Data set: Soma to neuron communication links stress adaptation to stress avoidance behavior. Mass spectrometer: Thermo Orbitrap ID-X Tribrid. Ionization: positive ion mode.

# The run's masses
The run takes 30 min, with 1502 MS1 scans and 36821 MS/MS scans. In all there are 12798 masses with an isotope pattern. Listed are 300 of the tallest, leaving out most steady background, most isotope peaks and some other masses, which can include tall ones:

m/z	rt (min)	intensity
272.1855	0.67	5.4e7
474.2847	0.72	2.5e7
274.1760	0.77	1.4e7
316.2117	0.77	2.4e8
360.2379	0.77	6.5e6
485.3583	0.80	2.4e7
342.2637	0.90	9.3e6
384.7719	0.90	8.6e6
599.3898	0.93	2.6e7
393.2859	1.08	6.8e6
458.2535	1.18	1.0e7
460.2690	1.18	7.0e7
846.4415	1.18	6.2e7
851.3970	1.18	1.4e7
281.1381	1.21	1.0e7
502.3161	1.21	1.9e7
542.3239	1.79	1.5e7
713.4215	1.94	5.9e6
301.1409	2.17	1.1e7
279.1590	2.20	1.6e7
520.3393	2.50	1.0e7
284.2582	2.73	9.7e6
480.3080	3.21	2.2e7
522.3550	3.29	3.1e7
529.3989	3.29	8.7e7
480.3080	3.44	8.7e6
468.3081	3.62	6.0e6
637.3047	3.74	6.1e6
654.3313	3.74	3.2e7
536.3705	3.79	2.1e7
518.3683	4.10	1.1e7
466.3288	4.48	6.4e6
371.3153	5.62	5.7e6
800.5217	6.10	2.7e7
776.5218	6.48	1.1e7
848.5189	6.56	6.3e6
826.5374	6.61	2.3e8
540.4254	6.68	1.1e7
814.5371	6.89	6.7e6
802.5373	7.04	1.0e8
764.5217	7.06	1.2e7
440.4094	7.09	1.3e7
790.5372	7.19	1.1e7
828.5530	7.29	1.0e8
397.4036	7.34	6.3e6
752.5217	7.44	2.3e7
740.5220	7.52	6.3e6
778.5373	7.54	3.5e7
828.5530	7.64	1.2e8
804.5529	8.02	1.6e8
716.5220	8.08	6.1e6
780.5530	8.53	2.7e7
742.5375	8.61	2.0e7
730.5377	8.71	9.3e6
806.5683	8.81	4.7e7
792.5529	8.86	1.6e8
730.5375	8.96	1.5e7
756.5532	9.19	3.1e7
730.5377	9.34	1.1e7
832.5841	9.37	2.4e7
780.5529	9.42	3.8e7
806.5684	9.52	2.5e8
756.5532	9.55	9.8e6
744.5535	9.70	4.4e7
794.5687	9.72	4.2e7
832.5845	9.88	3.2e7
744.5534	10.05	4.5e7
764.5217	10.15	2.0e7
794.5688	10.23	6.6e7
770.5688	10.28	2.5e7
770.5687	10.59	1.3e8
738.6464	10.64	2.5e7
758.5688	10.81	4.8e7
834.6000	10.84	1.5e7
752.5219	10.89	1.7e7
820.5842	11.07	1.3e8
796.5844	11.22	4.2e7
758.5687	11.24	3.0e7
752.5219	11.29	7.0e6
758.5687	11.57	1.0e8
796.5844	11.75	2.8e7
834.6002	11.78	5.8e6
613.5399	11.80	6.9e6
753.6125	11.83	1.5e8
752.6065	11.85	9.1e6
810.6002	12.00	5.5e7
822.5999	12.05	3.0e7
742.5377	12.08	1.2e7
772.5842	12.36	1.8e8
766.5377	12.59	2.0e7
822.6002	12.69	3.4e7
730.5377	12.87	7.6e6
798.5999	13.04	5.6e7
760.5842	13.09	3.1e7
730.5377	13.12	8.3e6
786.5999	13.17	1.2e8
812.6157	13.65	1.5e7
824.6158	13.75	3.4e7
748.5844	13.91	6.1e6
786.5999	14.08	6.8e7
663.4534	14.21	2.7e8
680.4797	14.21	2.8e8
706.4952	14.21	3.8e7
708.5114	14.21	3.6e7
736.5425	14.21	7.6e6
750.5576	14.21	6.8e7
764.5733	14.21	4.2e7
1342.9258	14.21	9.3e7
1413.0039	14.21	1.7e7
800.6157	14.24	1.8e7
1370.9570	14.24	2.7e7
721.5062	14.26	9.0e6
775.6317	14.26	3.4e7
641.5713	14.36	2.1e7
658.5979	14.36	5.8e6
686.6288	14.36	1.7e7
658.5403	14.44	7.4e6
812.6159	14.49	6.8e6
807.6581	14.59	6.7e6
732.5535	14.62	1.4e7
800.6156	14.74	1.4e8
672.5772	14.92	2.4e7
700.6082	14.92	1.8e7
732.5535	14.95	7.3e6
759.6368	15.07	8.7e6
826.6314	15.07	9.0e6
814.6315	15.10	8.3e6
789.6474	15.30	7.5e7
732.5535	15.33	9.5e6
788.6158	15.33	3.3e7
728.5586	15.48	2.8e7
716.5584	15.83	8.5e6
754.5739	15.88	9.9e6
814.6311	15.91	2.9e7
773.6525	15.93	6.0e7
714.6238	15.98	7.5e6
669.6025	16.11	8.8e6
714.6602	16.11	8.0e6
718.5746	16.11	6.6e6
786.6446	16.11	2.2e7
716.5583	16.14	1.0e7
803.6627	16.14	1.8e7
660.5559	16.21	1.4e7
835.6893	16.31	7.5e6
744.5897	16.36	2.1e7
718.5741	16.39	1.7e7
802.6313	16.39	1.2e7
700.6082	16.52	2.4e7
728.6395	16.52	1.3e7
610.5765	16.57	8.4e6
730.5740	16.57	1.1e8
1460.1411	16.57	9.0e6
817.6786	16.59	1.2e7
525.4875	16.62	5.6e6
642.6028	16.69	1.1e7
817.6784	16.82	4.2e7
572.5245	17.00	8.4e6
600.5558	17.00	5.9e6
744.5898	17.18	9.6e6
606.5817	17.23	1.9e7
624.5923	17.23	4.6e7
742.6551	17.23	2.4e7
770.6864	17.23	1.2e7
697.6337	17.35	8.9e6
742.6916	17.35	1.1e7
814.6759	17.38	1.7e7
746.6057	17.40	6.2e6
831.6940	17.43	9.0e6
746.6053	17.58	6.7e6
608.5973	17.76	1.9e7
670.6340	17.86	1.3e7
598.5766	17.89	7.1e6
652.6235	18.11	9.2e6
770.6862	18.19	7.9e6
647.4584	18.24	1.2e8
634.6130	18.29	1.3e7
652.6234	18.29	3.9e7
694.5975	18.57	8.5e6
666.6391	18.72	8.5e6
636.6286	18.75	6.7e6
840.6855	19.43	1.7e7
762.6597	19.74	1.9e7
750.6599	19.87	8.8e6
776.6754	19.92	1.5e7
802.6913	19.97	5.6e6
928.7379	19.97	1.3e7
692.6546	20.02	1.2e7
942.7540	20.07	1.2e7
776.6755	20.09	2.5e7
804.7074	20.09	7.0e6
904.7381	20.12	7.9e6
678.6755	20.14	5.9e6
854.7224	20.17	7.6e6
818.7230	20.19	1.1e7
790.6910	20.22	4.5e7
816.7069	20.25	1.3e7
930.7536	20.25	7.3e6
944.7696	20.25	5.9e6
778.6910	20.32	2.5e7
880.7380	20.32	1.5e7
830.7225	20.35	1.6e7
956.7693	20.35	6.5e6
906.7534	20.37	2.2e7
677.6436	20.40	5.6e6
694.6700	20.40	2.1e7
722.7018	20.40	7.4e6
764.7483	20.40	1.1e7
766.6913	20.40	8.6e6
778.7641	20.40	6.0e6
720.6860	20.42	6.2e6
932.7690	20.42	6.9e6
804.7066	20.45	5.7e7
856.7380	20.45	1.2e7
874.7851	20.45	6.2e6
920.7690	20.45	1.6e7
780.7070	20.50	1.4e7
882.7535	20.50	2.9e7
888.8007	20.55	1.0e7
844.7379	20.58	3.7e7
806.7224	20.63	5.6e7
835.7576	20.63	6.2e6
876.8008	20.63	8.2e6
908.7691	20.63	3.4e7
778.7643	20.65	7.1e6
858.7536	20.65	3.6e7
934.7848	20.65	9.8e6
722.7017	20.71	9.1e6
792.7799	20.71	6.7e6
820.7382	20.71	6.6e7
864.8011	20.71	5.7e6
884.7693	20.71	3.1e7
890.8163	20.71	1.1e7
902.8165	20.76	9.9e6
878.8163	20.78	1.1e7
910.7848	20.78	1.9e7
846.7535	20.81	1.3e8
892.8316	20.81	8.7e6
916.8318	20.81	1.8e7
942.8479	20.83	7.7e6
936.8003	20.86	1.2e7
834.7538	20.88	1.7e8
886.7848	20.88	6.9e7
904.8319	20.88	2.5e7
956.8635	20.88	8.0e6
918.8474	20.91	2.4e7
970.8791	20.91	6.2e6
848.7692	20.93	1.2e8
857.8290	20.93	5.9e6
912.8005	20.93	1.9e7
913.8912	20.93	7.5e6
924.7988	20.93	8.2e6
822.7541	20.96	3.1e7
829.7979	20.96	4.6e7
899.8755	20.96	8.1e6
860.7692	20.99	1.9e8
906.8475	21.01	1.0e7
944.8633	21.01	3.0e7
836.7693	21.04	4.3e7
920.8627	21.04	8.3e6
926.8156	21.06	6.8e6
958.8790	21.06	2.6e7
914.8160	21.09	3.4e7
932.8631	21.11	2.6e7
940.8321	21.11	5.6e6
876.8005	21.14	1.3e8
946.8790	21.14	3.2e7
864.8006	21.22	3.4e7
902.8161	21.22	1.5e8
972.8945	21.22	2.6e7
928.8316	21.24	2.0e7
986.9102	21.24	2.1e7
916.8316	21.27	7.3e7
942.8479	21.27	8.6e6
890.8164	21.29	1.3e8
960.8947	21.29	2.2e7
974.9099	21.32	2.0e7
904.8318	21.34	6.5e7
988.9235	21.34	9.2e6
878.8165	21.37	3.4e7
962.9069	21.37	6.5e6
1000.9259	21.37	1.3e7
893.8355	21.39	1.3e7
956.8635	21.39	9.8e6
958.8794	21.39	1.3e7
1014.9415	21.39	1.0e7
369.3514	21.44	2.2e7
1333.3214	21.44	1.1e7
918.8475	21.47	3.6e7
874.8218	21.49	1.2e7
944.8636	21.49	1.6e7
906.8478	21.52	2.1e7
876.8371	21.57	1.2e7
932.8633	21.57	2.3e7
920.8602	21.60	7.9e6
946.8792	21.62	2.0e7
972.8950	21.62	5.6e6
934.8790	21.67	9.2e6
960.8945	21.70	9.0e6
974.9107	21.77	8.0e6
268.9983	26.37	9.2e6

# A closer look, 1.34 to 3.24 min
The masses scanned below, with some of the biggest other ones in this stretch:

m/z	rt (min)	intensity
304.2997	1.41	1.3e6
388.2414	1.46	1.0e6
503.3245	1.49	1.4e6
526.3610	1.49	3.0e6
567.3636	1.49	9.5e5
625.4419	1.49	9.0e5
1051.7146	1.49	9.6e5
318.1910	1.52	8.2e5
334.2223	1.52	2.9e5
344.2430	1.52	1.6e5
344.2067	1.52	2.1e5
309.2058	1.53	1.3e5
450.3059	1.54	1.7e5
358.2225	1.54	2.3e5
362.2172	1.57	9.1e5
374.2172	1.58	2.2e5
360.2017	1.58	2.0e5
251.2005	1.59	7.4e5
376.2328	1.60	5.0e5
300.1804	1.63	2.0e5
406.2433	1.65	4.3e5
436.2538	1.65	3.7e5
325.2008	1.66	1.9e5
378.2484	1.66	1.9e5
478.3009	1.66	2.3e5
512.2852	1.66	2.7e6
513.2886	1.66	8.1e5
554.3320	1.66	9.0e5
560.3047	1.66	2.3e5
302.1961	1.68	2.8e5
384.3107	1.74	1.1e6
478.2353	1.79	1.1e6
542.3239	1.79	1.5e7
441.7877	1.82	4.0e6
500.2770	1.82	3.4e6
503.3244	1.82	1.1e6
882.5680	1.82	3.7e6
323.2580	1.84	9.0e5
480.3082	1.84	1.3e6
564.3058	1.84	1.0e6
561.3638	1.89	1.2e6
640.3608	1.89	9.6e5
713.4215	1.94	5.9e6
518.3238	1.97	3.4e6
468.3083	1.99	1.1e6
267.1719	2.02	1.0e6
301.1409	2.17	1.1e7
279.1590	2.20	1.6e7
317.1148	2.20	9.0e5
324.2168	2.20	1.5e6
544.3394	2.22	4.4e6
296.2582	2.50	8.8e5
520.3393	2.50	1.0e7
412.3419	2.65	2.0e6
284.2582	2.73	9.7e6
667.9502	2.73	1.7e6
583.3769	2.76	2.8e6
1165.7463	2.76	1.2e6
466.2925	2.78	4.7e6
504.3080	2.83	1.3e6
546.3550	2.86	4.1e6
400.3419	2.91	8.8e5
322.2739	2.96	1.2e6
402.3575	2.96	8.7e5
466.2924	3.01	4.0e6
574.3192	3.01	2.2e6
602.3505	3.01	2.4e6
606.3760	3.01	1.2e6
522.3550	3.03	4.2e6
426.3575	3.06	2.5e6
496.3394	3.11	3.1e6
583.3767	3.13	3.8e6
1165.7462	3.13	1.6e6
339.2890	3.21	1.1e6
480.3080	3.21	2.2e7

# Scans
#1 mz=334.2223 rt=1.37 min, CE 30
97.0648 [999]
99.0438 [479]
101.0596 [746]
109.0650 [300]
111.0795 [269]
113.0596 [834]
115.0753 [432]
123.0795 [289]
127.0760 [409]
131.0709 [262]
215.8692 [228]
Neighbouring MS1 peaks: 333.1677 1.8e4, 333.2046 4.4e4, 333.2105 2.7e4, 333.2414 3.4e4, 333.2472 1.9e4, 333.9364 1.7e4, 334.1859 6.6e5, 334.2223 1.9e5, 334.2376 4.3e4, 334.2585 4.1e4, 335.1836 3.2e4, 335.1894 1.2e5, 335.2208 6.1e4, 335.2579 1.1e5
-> The ion is C16H32NO6+.
Annotated peaks: 97.0648 C6H9O+ | 99.0438 C5H7O2+ | 101.0596 C5H9O2+ | 109.0650 C7H9O+ | 111.0795 C7H11O+ | 113.0596 C6H9O2+ | 115.0753 C6H11O2+ | 123.0795 C8H11O+ | 127.0760 C7H11O2+ | 131.0709 C6H11O3+

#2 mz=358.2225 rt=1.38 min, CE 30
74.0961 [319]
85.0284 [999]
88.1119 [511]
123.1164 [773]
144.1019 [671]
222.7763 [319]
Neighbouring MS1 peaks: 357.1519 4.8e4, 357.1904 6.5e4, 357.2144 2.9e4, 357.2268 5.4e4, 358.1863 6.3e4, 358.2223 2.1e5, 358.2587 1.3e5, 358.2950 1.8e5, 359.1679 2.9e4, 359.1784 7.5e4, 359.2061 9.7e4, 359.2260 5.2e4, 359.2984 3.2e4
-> The ion is C18H32NO6+.
Annotated peaks: 74.0961 C4H12N+ | 85.0284 C4H5O2+ | 88.1119 C5H14N+ | 123.1164 C9H15+ | 144.1019 C7H14NO2+

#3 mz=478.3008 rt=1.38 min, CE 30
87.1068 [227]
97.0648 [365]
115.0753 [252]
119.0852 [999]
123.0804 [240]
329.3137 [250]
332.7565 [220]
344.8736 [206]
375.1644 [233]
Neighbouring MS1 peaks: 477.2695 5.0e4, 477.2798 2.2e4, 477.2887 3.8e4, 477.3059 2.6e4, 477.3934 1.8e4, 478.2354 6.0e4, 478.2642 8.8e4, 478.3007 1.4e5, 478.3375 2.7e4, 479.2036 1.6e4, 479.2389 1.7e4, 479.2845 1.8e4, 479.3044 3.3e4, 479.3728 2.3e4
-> Formula candidates: C23H44NO9+ 0.66. Under C23H44NO9+: assigned product ions: 123.0804 C8H11O+, 119.0852 C9H11+, 115.0753 C6H11O2+, 97.0648 C6H9O+. The spectrum may be mixed.

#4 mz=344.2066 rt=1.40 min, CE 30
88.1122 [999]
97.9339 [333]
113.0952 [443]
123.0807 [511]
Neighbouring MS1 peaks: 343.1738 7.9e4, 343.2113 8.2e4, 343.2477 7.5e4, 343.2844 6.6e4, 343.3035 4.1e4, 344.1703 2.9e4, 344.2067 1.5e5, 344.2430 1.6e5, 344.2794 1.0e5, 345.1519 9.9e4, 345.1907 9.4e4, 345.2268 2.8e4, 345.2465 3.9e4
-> Ion formula probably C17H30NO6+. The spectrum may be mixed.
Annotated peaks: 88.1122 C5H14N+ | 113.0952 C7H13O+ | 123.0807 C8H11O+

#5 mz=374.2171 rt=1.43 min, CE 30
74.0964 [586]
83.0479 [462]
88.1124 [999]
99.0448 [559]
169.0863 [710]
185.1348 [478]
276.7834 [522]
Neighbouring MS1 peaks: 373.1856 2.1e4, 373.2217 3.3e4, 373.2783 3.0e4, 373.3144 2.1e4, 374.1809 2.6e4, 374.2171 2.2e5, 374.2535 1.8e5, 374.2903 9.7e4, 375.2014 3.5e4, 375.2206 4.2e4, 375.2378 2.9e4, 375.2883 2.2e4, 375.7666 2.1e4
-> Ion formula probably C18H32NO7+. A better scan would help confirm this. The spectrum may be mixed.
Annotated peaks: 74.0964 C4H12N+ | 88.1124 C5H14N+ | 99.0448 C5H7O2+ | 169.0863 C9H13O3+

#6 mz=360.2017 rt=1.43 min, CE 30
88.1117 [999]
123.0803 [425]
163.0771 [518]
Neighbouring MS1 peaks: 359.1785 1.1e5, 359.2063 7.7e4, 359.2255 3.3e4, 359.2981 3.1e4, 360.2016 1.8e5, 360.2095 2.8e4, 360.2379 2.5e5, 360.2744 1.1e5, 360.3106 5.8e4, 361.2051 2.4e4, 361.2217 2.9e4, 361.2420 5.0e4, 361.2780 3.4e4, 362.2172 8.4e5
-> Ion formula probably C17H30NO7+. A better scan would help confirm this. The spectrum may be mixed.
Annotated peaks: 88.1117 C5H14N+ | 123.0803 C8H11O+

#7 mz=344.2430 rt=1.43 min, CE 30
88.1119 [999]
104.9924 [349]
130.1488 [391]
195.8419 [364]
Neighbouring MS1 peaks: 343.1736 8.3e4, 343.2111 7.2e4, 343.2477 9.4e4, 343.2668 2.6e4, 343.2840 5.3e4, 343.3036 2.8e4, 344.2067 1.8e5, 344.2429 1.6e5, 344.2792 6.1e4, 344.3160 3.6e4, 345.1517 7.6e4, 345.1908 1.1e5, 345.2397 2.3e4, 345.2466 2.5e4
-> The ion is C18H34NO5+. A better scan would help confirm this. Much of the strong signal is not assigned to this ion. The spectrum may be mixed.

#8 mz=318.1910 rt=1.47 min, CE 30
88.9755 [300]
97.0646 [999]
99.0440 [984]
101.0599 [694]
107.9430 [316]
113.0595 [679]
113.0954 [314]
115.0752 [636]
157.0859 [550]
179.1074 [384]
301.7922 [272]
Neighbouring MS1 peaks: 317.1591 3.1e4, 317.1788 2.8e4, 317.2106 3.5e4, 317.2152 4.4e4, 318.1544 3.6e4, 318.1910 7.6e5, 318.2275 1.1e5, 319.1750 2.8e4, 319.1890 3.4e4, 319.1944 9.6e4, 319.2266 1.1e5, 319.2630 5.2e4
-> Ion formula probably C15H28NO6+.
Annotated peaks: 97.0646 C6H9O+ | 99.0440 C5H7O2+ | 101.0599 C5H9O2+ | 113.0595 C6H9O2+ | 113.0954 C7H13O+ | 115.0752 C6H11O2+ | 157.0859 C8H13O3+

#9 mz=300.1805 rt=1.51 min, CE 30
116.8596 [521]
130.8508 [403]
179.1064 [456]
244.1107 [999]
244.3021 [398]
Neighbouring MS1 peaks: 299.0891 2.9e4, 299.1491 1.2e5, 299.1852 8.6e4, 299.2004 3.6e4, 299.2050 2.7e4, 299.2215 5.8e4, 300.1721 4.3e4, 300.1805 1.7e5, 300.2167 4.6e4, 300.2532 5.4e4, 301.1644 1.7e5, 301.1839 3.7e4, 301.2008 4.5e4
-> Ion formula probably C15H26NO5+. A better scan would help confirm this. Much of the strong signal is not assigned to this ion. The spectrum may be mixed.

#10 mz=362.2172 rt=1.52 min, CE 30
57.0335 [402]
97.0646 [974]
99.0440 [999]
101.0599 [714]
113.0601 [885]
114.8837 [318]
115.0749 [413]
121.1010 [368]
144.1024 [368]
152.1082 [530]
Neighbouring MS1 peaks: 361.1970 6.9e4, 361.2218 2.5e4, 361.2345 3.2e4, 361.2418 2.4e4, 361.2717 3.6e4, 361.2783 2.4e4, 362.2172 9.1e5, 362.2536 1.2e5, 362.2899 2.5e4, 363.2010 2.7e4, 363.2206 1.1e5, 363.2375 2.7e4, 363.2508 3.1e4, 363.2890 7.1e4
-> The ion is C17H32NO7+.
Annotated peaks: 57.0335 C3H5O+ | 97.0646 C6H9O+ | 99.0440 C5H7O2+ | 101.0599 C5H9O2+ | 113.0601 C6H9O2+ | 115.0749 C6H11O2+ | 121.1010 C9H13+

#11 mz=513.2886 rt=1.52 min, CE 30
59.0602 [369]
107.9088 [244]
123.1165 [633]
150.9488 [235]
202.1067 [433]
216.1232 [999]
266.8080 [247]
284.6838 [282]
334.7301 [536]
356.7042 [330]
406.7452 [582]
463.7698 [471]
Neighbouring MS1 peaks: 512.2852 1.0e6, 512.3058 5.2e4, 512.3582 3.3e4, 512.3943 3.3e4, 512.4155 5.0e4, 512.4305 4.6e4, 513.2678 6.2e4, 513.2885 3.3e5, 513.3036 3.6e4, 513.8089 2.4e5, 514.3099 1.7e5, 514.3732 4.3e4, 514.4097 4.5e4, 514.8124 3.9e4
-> Ion formula probably C26H42NO9+. The selected precursor is its M+1 isotope peak. The spectrum may be mixed.

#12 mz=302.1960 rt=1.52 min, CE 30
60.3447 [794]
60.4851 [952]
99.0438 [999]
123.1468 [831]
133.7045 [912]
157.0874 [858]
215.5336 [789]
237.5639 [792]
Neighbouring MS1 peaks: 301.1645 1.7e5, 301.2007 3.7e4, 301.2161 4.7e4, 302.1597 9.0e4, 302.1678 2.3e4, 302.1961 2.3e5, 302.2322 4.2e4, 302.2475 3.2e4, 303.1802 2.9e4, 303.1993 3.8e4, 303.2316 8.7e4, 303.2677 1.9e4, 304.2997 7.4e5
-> Ion formula probably C15H28NO5+. Much of the strong signal is not assigned to this ion.

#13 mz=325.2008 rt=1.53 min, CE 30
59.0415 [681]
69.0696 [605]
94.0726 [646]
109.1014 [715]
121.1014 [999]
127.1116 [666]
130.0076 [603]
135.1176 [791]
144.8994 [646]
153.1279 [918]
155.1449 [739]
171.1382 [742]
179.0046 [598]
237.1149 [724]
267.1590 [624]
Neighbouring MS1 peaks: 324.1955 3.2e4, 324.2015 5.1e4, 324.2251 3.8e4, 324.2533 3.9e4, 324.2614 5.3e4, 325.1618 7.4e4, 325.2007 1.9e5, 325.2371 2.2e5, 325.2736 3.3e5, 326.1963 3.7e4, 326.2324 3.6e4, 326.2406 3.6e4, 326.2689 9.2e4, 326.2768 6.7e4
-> Ion formula probably C18H29O5+. A better scan would help confirm this. The spectrum may be mixed.

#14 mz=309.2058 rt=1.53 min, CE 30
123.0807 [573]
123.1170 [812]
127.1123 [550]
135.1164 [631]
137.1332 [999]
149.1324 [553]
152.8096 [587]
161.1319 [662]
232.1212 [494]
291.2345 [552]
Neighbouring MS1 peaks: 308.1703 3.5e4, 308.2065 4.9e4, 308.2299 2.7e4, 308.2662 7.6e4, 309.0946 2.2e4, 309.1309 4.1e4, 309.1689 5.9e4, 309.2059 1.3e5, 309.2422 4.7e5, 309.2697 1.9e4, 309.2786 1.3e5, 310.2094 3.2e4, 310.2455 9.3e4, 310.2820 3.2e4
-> Ion formula probably C18H29O4+. The spectrum may be mixed.
Annotated peaks: 123.0807 C8H11O+ | 123.1170 C9H15+ | 127.1123 C8H15O+ | 135.1164 C10H15+ | 137.1332 C10H17+ | 149.1324 C11H17+ | 161.1319 C12H17+
Chance of each structure for C18H28O4 [M+H]+: 2-(3,7,11-trimethyldodeca-2,6,10-trienyl)propanedioic acid, CC(C)=CCCC(C)=CCCC(C)=CCC(C(=O)O)C(=O)O (0.09) | CC(C)=CCCC(C)=CCCC(C)=CCOC(=O)CC(=O)O (0.05) | not listed (0.86)

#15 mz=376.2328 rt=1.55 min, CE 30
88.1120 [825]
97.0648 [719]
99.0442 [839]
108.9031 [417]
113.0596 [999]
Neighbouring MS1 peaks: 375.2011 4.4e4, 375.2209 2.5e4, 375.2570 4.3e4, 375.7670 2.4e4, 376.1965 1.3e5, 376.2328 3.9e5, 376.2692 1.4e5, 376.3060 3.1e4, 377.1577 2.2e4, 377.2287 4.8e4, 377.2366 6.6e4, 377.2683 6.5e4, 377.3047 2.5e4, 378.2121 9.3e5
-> Ion formula probably C18H34NO7+.
Annotated peaks: 88.1120 C5H14N+ | 97.0648 C6H9O+ | 99.0442 C5H7O2+ | 113.0596 C6H9O2+

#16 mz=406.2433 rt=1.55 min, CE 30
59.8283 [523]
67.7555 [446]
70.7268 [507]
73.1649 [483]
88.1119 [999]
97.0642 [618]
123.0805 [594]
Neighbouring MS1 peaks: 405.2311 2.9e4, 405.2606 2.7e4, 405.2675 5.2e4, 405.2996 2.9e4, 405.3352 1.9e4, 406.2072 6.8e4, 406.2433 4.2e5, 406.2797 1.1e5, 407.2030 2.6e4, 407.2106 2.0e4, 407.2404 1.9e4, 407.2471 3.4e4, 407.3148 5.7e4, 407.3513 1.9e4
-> Ion formula probably C19H36NO8+. A better scan would help confirm this.
Annotated peaks: 88.1119 C5H14N+ | 97.0642 C6H9O+ | 123.0805 C8H11O+

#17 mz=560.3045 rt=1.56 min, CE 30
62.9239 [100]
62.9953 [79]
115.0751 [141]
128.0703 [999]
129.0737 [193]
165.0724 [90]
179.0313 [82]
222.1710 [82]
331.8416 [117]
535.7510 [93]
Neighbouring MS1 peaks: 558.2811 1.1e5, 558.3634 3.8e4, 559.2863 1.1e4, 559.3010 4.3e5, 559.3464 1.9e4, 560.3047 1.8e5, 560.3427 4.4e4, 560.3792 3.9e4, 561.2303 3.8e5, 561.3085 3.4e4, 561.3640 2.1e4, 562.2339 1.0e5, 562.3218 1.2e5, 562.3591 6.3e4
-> By mass alone: 128.0703 C6H10NO2+, 115.0751 C6H11O2+.

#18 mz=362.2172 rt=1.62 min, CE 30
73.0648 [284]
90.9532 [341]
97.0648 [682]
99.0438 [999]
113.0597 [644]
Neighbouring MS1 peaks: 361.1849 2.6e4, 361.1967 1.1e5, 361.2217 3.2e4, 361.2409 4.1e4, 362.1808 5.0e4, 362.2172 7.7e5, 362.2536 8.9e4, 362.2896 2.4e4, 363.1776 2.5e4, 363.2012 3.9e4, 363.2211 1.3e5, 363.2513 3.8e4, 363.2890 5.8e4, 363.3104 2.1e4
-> The ion is C17H32NO7+.
Annotated peaks: 73.0648 C4H9O+ | 97.0648 C6H9O+ | 99.0438 C5H7O2+ | 113.0597 C6H9O2+

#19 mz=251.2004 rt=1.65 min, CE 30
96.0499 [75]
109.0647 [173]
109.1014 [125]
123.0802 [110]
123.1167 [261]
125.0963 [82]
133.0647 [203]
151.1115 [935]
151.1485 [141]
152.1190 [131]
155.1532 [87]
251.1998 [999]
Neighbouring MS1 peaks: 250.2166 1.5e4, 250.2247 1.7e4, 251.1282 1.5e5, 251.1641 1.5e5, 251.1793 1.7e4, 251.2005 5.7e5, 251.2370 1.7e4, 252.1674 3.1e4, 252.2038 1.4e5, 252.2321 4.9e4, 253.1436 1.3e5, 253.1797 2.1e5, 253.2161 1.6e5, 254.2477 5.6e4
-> The ion is C16H27O2+.
Annotated peaks: 109.0647 C7H9O+ | 109.1014 C8H13+ | 123.0802 C8H11O+ | 123.1167 C9H15+ | 125.0963 C8H13O+ | 133.0647 C9H9O+ | 151.1115 C10H15O+ | 151.1485 C11H19+ | 251.1998 C16H27O2+ (precursor)

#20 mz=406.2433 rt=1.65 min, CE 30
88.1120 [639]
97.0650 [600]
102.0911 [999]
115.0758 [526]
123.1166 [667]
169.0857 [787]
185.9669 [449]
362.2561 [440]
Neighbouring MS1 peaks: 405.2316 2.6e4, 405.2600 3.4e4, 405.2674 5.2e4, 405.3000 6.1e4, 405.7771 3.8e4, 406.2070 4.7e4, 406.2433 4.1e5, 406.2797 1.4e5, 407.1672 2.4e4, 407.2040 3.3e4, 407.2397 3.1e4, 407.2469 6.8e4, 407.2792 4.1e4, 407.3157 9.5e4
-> Ion formula probably C19H36NO8+.
Annotated peaks: 88.1120 C5H14N+ | 97.0650 C6H9O+ | 102.0911 C5H12NO+ | 115.0758 C6H11O2+ | 123.1166 C9H15+ | 169.0857 C9H13O3+

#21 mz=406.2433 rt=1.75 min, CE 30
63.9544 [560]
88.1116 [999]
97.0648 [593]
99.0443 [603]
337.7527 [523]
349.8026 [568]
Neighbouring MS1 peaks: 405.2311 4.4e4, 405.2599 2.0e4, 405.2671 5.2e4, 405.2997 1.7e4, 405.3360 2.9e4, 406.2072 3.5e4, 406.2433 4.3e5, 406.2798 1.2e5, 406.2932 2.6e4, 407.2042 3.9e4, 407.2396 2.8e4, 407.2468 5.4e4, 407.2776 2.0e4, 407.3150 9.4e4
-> Ion formula probably C19H36NO8+. A better scan would help confirm this.
Annotated peaks: 88.1116 C5H14N+ | 97.0648 C6H9O+ | 99.0443 C5H7O2+

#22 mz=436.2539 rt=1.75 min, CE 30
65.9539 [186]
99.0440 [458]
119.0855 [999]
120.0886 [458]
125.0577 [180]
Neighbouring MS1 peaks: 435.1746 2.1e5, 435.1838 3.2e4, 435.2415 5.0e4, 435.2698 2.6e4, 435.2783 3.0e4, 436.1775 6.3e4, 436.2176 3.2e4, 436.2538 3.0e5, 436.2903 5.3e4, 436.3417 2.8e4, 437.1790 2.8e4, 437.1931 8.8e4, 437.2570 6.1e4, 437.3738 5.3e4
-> By mass alone: 119.0855 C9H11+, 99.0440 C5H7O2+.

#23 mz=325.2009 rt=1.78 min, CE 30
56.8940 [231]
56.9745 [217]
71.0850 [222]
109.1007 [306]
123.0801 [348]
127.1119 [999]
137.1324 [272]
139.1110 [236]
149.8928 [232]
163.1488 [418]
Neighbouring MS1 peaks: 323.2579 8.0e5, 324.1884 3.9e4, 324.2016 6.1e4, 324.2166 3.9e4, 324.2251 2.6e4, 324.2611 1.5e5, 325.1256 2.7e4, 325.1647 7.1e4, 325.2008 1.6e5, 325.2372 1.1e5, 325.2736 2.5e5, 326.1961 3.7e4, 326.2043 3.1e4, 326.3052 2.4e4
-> Ion formula probably C18H29O5+. A better scan would help confirm this. The spectrum may be mixed.
Annotated peaks: 71.0850 C5H11+ | 109.1007 C8H13+ | 123.0801 C8H11O+ | 127.1119 C8H15O+ | 137.1324 C10H17+ | 139.1110 C9H15O+
Chance of each structure for C18H28O5 [M+H]+: Hymeglusin, CC(=CC(=O)O)C=C(C)CC(C)CCCCC1OC(=O)C1CO (0.13) | not listed (0.87)

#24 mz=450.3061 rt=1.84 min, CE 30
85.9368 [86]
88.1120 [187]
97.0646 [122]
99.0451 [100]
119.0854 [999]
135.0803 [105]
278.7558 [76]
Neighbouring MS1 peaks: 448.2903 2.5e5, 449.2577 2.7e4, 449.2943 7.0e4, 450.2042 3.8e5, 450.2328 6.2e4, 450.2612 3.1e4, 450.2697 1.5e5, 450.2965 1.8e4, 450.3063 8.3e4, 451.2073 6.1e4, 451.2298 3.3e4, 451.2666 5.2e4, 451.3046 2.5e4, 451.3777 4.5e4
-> Formula candidates: C22H44NO8+ 0.70. Under C22H44NO8+: assigned product ions: 135.0803 C9H11O+, 119.0854 C9H11+, 97.0646 C6H9O+. The spectrum may be mixed.

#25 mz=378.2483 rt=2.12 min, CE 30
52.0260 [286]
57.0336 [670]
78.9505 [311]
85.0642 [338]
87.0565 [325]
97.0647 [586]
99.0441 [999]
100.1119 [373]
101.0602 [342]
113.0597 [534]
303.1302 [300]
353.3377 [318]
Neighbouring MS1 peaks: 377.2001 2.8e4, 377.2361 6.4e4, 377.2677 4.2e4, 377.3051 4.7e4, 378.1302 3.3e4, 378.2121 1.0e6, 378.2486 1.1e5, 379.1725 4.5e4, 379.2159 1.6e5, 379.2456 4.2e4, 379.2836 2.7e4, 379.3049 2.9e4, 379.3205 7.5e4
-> Ion formula probably C18H36NO7+. The spectrum may be mixed.
Annotated peaks: 57.0336 C3H5O+ | 85.0642 C5H9O+ | 97.0647 C6H9O+ | 99.0441 C5H7O2+ | 100.1119 C6H14N+ | 101.0602 C5H9O2+ | 113.0597 C6H9O2+

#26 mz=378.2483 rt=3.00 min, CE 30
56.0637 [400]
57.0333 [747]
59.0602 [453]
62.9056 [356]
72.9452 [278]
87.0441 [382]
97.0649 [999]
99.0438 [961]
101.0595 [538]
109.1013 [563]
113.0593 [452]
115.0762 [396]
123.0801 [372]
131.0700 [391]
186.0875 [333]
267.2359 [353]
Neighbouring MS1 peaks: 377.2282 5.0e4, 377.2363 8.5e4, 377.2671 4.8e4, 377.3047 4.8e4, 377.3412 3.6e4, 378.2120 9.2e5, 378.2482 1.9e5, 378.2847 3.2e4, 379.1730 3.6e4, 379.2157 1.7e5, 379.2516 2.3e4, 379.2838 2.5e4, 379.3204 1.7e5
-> The ion is C18H36NO7+. A better scan would help confirm this. The spectrum may be mixed.
Annotated peaks: 57.0333 C3H5O+ | 87.0441 C4H7O2+ | 97.0649 C6H9O+ | 99.0438 C5H7O2+ | 101.0595 C5H9O2+ | 109.1013 C8H13+ | 113.0593 C6H9O2+ | 123.0801 C8H11O+ | 131.0700 C6H11O3+

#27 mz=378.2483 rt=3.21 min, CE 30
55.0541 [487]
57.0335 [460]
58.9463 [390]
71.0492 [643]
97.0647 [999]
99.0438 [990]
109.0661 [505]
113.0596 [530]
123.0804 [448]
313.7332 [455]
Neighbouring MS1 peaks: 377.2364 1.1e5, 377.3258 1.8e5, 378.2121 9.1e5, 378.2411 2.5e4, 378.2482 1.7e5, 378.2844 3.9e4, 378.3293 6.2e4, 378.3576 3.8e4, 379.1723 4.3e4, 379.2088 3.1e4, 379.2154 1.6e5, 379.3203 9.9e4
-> Ion C18H36NO7+, likely [M+NH4]+ of C18H32O7; structure open. The spectrum may be mixed.
Annotated peaks: 55.0541 C4H7+ | 57.0335 C3H5O+ | 71.0492 C4H7O+ | 97.0647 C6H9O+ | 99.0438 C5H7O2+ | 113.0596 C6H9O2+ | 123.0804 C8H11O+

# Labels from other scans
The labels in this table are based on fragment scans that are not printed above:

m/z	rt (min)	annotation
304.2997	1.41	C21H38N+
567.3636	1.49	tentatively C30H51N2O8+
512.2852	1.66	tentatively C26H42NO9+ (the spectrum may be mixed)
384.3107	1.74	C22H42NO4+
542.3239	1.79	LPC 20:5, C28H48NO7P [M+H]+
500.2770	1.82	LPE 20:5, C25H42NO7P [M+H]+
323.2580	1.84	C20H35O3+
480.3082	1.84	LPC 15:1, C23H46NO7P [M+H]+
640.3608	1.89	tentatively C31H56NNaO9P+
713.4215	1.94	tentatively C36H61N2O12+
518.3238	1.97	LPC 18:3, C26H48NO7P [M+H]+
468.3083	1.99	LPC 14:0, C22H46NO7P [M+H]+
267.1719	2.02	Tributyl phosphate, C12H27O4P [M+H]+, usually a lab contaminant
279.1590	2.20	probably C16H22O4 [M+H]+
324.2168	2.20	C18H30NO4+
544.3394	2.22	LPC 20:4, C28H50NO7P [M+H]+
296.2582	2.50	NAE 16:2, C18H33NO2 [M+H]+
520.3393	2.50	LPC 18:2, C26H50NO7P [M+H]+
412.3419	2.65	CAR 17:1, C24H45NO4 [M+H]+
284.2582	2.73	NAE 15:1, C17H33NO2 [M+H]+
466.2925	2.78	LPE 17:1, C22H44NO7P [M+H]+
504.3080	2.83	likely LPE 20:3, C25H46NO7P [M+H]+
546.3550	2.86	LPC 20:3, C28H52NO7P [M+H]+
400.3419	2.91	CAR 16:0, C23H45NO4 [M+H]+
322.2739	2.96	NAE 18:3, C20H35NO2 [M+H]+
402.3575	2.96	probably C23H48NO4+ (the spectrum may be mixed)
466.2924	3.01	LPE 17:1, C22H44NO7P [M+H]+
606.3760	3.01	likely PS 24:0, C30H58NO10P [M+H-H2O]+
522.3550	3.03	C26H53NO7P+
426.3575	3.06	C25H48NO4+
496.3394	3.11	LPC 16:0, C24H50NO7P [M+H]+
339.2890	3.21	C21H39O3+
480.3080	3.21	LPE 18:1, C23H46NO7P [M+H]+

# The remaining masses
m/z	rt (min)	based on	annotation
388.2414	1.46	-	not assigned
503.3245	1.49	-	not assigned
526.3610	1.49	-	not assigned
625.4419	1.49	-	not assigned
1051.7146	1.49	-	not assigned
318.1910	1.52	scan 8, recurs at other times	tentatively C15H28NO6+ (perhaps background, or a peak's tail)
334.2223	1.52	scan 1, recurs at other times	C16H32NO6+ (perhaps background, or a peak's tail)
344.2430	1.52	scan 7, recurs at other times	probably C18H34NO5+ (the spectrum may be mixed) (perhaps background, or a peak's tail)
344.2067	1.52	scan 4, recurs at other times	tentatively C17H30NO6+ (the spectrum may be mixed) (perhaps background, or a peak's tail)
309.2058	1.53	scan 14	tentatively C18H29O4+ (the spectrum may be mixed)
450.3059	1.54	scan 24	not assigned
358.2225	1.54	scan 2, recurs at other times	C18H32NO6+ (perhaps background, or a peak's tail)
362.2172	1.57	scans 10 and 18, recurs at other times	C17H32NO7+ (perhaps background, or a peak's tail)
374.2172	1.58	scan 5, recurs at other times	tentatively C18H32NO7+ (the spectrum may be mixed) (perhaps background, or a peak's tail)
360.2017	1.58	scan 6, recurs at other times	tentatively C17H30NO7+ (the spectrum may be mixed) (perhaps background, or a peak's tail)
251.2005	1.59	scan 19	C16H27O2+
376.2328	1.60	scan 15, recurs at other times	tentatively C18H34NO7+ (perhaps background, or a peak's tail)
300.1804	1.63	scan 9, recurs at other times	tentatively C15H26NO5+ (the spectrum may be mixed) (perhaps background, or a peak's tail)
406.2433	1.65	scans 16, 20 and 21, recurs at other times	tentatively C19H36NO8+ (perhaps background, or a peak's tail)
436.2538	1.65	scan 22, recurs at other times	not assigned (perhaps background, or a peak's tail)
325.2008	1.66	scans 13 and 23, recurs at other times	tentatively C18H29O5+ (the spectrum may be mixed) (perhaps background, or a peak's tail)
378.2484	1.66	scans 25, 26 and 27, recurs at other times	probably C18H32O7 [M+NH4]+ (the spectrum may be mixed) (perhaps background, or a peak's tail)
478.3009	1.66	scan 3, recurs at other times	not assigned (perhaps background, or a peak's tail)
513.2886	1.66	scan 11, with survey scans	probably an isotope peak of 512.2852
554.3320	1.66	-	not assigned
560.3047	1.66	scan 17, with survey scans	probably an isotope peak of 559.3008
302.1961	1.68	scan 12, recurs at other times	tentatively C15H28NO5+ (the spectrum may be mixed) (perhaps background, or a peak's tail)
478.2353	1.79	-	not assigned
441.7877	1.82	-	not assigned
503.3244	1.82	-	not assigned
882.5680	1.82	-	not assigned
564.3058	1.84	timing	probably [M+Na]+ of the molecule that gives 542.3239 (LPC 20:5)
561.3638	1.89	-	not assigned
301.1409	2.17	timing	probably [M+Na]+ of the molecule that gives 279.1590 (C16H22O4)
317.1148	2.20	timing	probably [M+K]+ of the molecule that gives 279.1590 (C16H22O4)
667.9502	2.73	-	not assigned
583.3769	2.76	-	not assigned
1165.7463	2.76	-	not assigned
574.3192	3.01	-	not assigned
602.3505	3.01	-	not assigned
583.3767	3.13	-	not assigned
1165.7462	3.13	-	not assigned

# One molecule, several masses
- At 1.79 min, 2 masses probably come from one molecule, LPC 20:5 (C28H48NO7P): 542.3239 [M+H]+ and 564.3058 [M+Na]+.
- At 2.20 min, 3 masses probably come from one molecule, C16H22O4: 279.1590 [M+H]+, 301.1409 [M+Na]+ and 317.1148 [M+K]+.